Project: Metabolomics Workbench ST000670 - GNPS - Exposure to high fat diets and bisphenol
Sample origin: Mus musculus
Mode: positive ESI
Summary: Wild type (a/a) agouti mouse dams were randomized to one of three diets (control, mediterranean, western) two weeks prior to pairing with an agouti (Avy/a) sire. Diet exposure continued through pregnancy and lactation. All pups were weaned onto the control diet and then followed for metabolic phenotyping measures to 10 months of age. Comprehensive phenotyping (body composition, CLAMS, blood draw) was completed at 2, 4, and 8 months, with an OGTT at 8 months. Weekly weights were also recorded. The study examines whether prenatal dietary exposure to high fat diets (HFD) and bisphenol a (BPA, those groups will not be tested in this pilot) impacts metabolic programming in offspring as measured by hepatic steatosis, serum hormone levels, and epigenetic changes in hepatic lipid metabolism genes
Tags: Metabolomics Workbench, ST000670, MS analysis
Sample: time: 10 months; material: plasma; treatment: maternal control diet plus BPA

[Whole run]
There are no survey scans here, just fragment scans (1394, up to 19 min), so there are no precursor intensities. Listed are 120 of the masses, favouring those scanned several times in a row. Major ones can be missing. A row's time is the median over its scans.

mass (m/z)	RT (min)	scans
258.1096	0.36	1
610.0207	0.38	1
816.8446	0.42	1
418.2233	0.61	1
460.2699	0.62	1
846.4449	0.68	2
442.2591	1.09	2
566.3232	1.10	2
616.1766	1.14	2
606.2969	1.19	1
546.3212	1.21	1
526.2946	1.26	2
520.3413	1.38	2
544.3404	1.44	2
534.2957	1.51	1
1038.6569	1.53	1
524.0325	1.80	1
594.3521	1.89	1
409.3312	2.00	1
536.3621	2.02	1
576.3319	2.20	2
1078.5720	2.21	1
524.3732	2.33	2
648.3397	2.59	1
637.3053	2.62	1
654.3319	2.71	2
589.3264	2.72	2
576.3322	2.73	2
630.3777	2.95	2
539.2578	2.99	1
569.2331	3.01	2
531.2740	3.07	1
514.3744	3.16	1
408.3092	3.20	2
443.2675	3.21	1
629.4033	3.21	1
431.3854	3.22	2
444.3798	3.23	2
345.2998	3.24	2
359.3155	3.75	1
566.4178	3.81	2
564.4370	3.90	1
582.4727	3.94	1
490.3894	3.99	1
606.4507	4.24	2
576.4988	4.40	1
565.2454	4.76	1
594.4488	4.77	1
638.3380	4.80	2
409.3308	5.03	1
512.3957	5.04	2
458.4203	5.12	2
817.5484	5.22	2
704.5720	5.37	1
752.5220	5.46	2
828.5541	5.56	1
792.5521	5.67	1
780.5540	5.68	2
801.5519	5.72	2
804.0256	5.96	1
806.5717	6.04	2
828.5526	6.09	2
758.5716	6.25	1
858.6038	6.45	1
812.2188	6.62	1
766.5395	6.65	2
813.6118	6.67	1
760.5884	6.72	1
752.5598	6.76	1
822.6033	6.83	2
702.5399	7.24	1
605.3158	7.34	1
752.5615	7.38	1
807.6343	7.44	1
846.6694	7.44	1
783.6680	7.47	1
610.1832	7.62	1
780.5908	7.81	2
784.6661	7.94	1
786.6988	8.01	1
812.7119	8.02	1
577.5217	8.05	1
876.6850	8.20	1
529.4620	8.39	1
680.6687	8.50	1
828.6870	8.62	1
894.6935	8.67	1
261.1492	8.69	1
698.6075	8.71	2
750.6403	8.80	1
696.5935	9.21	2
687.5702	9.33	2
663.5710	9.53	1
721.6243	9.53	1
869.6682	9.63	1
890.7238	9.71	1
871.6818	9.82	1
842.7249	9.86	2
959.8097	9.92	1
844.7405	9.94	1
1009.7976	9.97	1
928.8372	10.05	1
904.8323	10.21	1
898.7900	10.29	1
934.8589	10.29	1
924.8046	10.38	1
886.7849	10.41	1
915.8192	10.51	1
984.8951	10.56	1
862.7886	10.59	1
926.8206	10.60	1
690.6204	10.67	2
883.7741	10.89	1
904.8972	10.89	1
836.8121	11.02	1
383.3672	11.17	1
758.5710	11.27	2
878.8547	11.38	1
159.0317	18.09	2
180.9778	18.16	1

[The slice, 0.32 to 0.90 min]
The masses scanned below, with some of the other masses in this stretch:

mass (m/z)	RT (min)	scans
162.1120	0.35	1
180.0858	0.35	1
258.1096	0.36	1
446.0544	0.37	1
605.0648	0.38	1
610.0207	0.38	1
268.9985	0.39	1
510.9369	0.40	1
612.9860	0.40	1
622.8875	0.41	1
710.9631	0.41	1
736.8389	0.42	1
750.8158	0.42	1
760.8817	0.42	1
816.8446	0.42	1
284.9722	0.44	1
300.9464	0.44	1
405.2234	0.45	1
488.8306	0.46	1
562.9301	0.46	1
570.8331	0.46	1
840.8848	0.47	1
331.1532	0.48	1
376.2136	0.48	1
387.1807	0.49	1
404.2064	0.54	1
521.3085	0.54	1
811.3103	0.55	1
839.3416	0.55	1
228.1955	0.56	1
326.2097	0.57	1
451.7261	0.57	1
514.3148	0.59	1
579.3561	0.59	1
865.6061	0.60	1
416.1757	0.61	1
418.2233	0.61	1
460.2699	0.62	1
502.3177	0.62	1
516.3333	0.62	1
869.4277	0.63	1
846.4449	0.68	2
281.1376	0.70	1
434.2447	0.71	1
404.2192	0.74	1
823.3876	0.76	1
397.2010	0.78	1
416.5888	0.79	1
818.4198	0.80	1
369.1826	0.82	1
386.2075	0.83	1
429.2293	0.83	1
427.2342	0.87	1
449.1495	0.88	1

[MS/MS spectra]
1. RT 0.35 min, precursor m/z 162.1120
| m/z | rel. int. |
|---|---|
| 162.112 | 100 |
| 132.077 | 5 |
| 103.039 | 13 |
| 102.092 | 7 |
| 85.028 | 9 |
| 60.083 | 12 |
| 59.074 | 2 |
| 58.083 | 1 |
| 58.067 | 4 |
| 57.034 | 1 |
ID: The ion is C7H16NO3+. Confidence 1.00.
Peaks: 57.034 = C3H5O+; 85.028 = C4H5O2+; 102.092 = C5H12NO+ (C2H4O2 lost); 103.039 = C4H7O3+ (C3H9N lost); 162.112 = precursor

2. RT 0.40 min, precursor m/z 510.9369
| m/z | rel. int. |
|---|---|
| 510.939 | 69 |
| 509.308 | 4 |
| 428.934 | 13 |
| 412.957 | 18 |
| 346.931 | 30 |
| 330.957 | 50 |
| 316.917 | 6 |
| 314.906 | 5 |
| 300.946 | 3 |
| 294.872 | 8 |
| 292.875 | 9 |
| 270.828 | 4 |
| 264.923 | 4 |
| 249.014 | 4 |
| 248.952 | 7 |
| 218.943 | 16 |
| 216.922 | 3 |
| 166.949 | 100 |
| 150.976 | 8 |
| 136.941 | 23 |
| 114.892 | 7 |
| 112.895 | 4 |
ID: Likely inorganic or metal-containing ion. Confidence 0.80.

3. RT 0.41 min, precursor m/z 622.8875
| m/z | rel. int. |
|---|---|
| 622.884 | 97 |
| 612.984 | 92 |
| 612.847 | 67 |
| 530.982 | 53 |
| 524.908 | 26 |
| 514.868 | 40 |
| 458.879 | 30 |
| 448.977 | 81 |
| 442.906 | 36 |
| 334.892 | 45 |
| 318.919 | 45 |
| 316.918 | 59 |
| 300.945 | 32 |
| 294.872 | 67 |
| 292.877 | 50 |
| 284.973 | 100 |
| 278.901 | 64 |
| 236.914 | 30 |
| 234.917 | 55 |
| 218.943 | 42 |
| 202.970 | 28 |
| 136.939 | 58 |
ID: Likely inorganic or metal-containing ion. Confidence 0.80.

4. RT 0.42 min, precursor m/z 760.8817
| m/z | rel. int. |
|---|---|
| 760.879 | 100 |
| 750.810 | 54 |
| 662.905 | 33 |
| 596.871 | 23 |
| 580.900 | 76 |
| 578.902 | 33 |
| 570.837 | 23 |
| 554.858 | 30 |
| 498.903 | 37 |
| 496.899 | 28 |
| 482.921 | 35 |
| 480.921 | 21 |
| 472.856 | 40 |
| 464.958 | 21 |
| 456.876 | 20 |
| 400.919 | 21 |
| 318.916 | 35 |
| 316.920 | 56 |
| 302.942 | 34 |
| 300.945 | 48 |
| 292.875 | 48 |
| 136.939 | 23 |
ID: Mass differences fit H3PO4 to 662.905. Formula: undetermined. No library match.

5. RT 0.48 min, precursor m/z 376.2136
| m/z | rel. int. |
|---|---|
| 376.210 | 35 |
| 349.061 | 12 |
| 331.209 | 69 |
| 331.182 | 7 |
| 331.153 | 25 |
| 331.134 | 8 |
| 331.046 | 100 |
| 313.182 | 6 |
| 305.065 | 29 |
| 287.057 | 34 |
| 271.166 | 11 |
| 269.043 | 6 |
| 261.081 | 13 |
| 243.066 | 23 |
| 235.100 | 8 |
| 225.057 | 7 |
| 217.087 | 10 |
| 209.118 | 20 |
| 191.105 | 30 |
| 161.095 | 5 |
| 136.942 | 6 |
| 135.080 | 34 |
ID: The ion is C21H30NO5+. A better scan would help confirm this. Some main peaks are unassigned, so the spectrum may be mixed.

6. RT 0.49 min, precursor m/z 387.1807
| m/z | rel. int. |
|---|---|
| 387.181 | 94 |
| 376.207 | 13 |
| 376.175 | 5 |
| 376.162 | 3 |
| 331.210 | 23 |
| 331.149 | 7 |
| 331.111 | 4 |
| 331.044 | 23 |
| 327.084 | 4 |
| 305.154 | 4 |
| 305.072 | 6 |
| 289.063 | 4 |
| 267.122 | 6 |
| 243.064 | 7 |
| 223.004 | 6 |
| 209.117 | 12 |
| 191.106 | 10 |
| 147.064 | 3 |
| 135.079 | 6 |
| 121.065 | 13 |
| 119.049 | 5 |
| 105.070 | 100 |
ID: Ion C22H27O6+, likely [M+H]+ of C22H26O6; structure open. Confidence 0.74.
Possible structures for C22H26O6 [M+H]+ (probability): Cc1ccc(C2OC3COC(c4ccc(C)cc4)OC3C(C(O)CO)O2)cc1 (0.43); Cc1ccc(C2OC3COC(c4ccccc4C)OC3C(C(O)CO)O2)cc1 (0.10); Cc1cccc(C2OC3COC(c4cccc(C)c4)OC3C(C(O)CO)O2)c1 (0.08); none of these (0.39)
Peaks: 105.070 = C8H9+; 119.049 = C8H7O+; 121.065 = C8H9O+; 191.106 = C12H15O2+; 209.117 = C12H17O3+; 243.064 = C14H11O4+; 267.122 = C14H19O5+; 387.181 = precursor

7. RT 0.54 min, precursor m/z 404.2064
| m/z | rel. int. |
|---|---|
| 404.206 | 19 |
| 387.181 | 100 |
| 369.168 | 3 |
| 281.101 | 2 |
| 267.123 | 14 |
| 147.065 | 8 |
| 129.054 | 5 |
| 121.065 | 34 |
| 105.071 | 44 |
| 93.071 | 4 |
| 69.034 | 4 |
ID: Elutes with scan 6, and together they fit one molecule, C22H26O6, as [M+H]+ there and [M+NH4]+ here. So this ion is probably C22H30NO6+.
Possible structures for C22H26O6 [M+NH4]+ (probability): Cc1ccc(C2OC3COC(c4ccc(C)cc4)OC3C(C(O)CO)O2)cc1 (0.47); Cc1cccc(C2OC3COC(c4cccc(C)c4)OC3C(C(O)CO)O2)c1 (0.06); Cc1ccccc1C1OC2COC(c3ccccc3C)OC2C(C(O)CO)O1 (0.05); Cc1ccc(C2OCC(C3OC(c4ccc(C)cc4)OC3C(O)CO)O2)cc1 (0.04); none of these (0.38)
Peaks: 105.071 = C8H9+; 121.065 = C8H9O+; 129.054 = C6H9O3+; 147.065 = C6H11O4+; 267.123 = C14H19O5+; 387.181 = C22H27O6+ (NH3 lost); 404.206 = precursor

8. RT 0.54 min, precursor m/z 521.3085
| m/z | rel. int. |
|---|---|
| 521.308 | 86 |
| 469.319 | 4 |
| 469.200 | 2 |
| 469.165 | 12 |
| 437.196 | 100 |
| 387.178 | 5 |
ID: Best ion formula, uncertain: C24H50KO9+. Another ion of the same compound would help confirm this. Some main peaks are unassigned, so the spectrum may be mixed.

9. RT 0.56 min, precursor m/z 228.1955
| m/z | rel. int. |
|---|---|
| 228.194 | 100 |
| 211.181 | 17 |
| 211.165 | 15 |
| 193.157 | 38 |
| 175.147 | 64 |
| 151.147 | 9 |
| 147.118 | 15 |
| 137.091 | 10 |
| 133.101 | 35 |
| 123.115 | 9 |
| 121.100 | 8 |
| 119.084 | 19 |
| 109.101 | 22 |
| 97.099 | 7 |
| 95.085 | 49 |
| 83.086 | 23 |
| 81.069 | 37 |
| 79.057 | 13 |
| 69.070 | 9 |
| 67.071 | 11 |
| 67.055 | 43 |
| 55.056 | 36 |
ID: Mass differences fit H2O + NH3 to 193.157. By mass alone: 95.085 C7H11+, 83.086 C6H11+, 69.070 C5H9+, 67.055 C5H7+. Formula: undetermined. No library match.

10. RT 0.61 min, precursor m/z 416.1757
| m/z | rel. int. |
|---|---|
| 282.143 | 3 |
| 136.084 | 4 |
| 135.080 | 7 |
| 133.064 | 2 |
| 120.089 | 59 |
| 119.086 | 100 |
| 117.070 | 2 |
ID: By mass alone: 119.086 C9H11+. Formula: undetermined. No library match.

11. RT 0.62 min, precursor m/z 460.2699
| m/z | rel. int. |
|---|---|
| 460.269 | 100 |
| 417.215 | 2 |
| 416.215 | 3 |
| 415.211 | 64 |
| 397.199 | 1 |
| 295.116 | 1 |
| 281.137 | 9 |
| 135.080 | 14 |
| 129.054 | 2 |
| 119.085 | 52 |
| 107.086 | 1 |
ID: Best ion formula, uncertain: C26H38NO6+. Confidence 0.59.
Peaks: 119.085 = C9H11+; 135.080 = C9H11O+; 281.137 = C15H21O5+; 415.211 = C24H31O6+ (C2H7N lost); 460.269 = precursor

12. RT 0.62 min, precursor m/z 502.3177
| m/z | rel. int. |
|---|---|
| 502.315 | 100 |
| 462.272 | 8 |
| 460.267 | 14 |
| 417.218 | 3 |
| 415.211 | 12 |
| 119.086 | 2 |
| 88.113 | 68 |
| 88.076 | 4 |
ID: Ranked ion formulas (unconfirmed): C29H44NO6+ 0.60. If C29H44NO6+: peaks explained: 460.267 C26H38NO6+, 415.211 C24H31O6+, 88.113 C5H14N+, 88.076 C4H10NO+. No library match.

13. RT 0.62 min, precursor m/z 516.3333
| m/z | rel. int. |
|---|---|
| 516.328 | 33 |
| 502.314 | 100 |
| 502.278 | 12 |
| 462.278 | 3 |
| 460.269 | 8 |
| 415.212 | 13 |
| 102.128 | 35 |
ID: By mass alone: 102.128 C6H16N+. Ranked ion formulas (unconfirmed): C30H46NO6+ 0.46. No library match.

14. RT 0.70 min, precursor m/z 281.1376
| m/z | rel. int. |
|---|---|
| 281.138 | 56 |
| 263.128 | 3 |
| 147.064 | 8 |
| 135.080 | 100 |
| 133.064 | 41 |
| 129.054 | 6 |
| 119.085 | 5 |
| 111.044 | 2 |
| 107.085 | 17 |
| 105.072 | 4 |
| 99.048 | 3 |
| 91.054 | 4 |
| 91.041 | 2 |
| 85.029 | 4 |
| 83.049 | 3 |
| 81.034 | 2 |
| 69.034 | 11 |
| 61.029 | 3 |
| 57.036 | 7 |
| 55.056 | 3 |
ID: The ion is C15H21O5+. Confidence 0.99.
Peaks: 69.034 = C4H5O+; 107.085 = C8H11+; 119.085 = C9H11+; 129.054 = C6H9O3+; 133.064 = C9H9O+; 135.080 = C9H11O+; 147.064 = C6H11O4+; 281.138 = precursor

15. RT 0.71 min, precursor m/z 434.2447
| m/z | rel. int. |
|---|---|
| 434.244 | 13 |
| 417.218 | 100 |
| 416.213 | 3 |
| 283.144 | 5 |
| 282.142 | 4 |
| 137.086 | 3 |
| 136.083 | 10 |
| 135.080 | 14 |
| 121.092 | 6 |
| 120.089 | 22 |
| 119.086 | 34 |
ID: Best ion formula, uncertain: C26H32N3O3+. A better scan would help confirm this. Confidence 0.71.
Peaks: 119.086 = C9H11+; 135.080 = C9H11O+; 283.144 = C17H19N2O2+; 417.218 = C26H29N2O3+ (NH3 lost); 434.244 = precursor

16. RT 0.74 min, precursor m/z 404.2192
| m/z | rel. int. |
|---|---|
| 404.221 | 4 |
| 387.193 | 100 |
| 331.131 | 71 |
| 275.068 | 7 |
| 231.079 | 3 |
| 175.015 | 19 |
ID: Likely metal adduct ion. Confidence 0.57.

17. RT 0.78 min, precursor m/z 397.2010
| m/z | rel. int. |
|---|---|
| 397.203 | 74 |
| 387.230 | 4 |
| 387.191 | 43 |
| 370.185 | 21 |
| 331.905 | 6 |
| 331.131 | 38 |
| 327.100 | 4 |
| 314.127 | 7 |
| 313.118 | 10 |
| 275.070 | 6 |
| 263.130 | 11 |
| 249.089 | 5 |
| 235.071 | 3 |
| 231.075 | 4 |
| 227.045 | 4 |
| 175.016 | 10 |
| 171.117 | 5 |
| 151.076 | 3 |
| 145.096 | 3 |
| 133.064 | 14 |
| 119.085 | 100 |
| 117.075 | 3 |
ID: The ion is C24H29O5+. A better scan would help confirm this. Confidence 0.94.
Possible structures for C24H30O6 [M+H-H2O]+ (probability): Dimethyldibenzylidene sorbitol, Cc1ccc(C2OC3COC(c4ccc(C)c(C)c4)OC3C(C(O)CO)O2)cc1C (0.17); Cc1ccc(C)c(C2OC3COC(c4cc(C)ccc4C)OC3C(C(O)CO)O2)c1 (0.06); none of these (0.77)
Peaks: 119.085 = C9H11+; 133.064 = C9H9O+; 171.117 = C13H15+; 249.089 = C17H13O2+; 263.130 = C15H19O4+; 331.131 = C22H19O3+; 397.203 = precursor

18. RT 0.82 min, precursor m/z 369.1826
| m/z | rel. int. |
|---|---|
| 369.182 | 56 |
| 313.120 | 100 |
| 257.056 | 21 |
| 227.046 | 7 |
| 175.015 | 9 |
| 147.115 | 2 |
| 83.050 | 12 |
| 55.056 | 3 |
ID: Best ion formula, uncertain: C21H25N2O4+. Confidence 0.73.
Peaks: 83.050 = C5H7O+; 227.046 = C12H7N2O3+; 257.056 = C13H9N2O4+; 313.120 = C17H17N2O4+ (C4H8 lost); 369.182 = precursor

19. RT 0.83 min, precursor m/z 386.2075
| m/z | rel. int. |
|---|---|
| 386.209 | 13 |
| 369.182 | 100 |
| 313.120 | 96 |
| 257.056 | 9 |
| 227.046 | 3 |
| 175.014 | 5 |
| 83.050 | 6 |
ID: Best ion formula, uncertain: C19H33NO5P+. Confidence 0.57.
Peaks: 83.050 = C5H7O+; 257.056 = C11H14O5P+; 313.120 = C15H22O5P+ (C4H11N lost); 369.182 = C19H30O5P+ (NH3 lost); 386.209 = precursor

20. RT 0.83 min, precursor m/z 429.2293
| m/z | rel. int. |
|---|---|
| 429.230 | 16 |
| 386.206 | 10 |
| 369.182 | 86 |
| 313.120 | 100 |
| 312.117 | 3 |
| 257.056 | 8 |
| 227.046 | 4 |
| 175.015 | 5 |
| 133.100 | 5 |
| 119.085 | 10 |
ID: Best ion formula, uncertain: C25H33O6+. A better scan would help confirm this.

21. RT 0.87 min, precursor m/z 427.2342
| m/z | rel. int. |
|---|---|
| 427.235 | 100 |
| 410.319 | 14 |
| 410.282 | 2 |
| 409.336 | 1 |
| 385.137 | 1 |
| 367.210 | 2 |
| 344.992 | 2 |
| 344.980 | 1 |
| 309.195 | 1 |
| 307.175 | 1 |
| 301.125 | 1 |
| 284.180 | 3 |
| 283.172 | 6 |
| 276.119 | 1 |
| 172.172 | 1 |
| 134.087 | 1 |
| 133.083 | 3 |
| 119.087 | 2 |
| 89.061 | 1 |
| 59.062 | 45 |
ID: By mass alone: 119.087 C9H11+, 59.062 C2H7N2+. Formula: undetermined. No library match.

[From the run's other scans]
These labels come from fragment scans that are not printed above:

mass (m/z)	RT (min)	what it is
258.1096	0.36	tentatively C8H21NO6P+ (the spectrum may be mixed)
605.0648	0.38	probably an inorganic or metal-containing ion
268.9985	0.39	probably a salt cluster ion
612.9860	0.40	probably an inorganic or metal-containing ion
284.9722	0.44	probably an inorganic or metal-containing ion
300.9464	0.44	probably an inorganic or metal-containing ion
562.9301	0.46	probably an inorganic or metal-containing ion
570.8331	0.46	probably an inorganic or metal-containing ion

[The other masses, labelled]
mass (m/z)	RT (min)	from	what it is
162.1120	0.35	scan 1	C7H16NO3+
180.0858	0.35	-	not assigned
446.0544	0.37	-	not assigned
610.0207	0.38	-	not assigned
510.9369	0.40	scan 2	probably an inorganic or metal-containing ion
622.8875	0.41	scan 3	probably an inorganic or metal-containing ion
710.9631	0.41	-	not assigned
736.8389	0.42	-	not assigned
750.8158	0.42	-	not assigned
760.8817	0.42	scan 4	not assigned
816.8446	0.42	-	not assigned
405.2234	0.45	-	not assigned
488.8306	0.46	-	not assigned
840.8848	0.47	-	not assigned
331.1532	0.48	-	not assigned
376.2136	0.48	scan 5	probably C21H30NO5+ (the spectrum may be mixed)
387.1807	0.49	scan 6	probably C22H26O6 [M+H]+
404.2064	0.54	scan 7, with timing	probably [M+NH4]+ of the molecule that gives 387.1807 (C22H26O6)
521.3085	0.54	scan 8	tentatively C24H50KO9+ (the spectrum may be mixed)
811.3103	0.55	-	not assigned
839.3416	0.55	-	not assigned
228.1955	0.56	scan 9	not assigned
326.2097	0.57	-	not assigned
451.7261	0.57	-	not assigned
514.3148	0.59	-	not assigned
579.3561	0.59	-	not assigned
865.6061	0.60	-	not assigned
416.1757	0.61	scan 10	not assigned
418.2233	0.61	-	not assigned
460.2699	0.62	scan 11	tentatively C26H38NO6+
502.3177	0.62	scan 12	not assigned
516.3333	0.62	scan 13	not assigned
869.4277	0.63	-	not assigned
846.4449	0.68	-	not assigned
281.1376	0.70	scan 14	C15H21O5+
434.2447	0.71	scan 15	tentatively C26H32N3O3+
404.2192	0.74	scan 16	probably a metal adduct ion
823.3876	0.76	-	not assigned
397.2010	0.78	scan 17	probably C24H29O5+
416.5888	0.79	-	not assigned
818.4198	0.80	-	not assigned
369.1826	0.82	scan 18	tentatively C21H25N2O4+
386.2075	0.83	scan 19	tentatively C19H33NO5P+
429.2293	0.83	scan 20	tentatively C25H33O6+
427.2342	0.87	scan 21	not assigned
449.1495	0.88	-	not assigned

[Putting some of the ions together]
- At 0.49 min, 2 masses probably come from one molecule, C22H26O6: 387.1807 [M+H]+ and 404.2064 [M+NH4]+.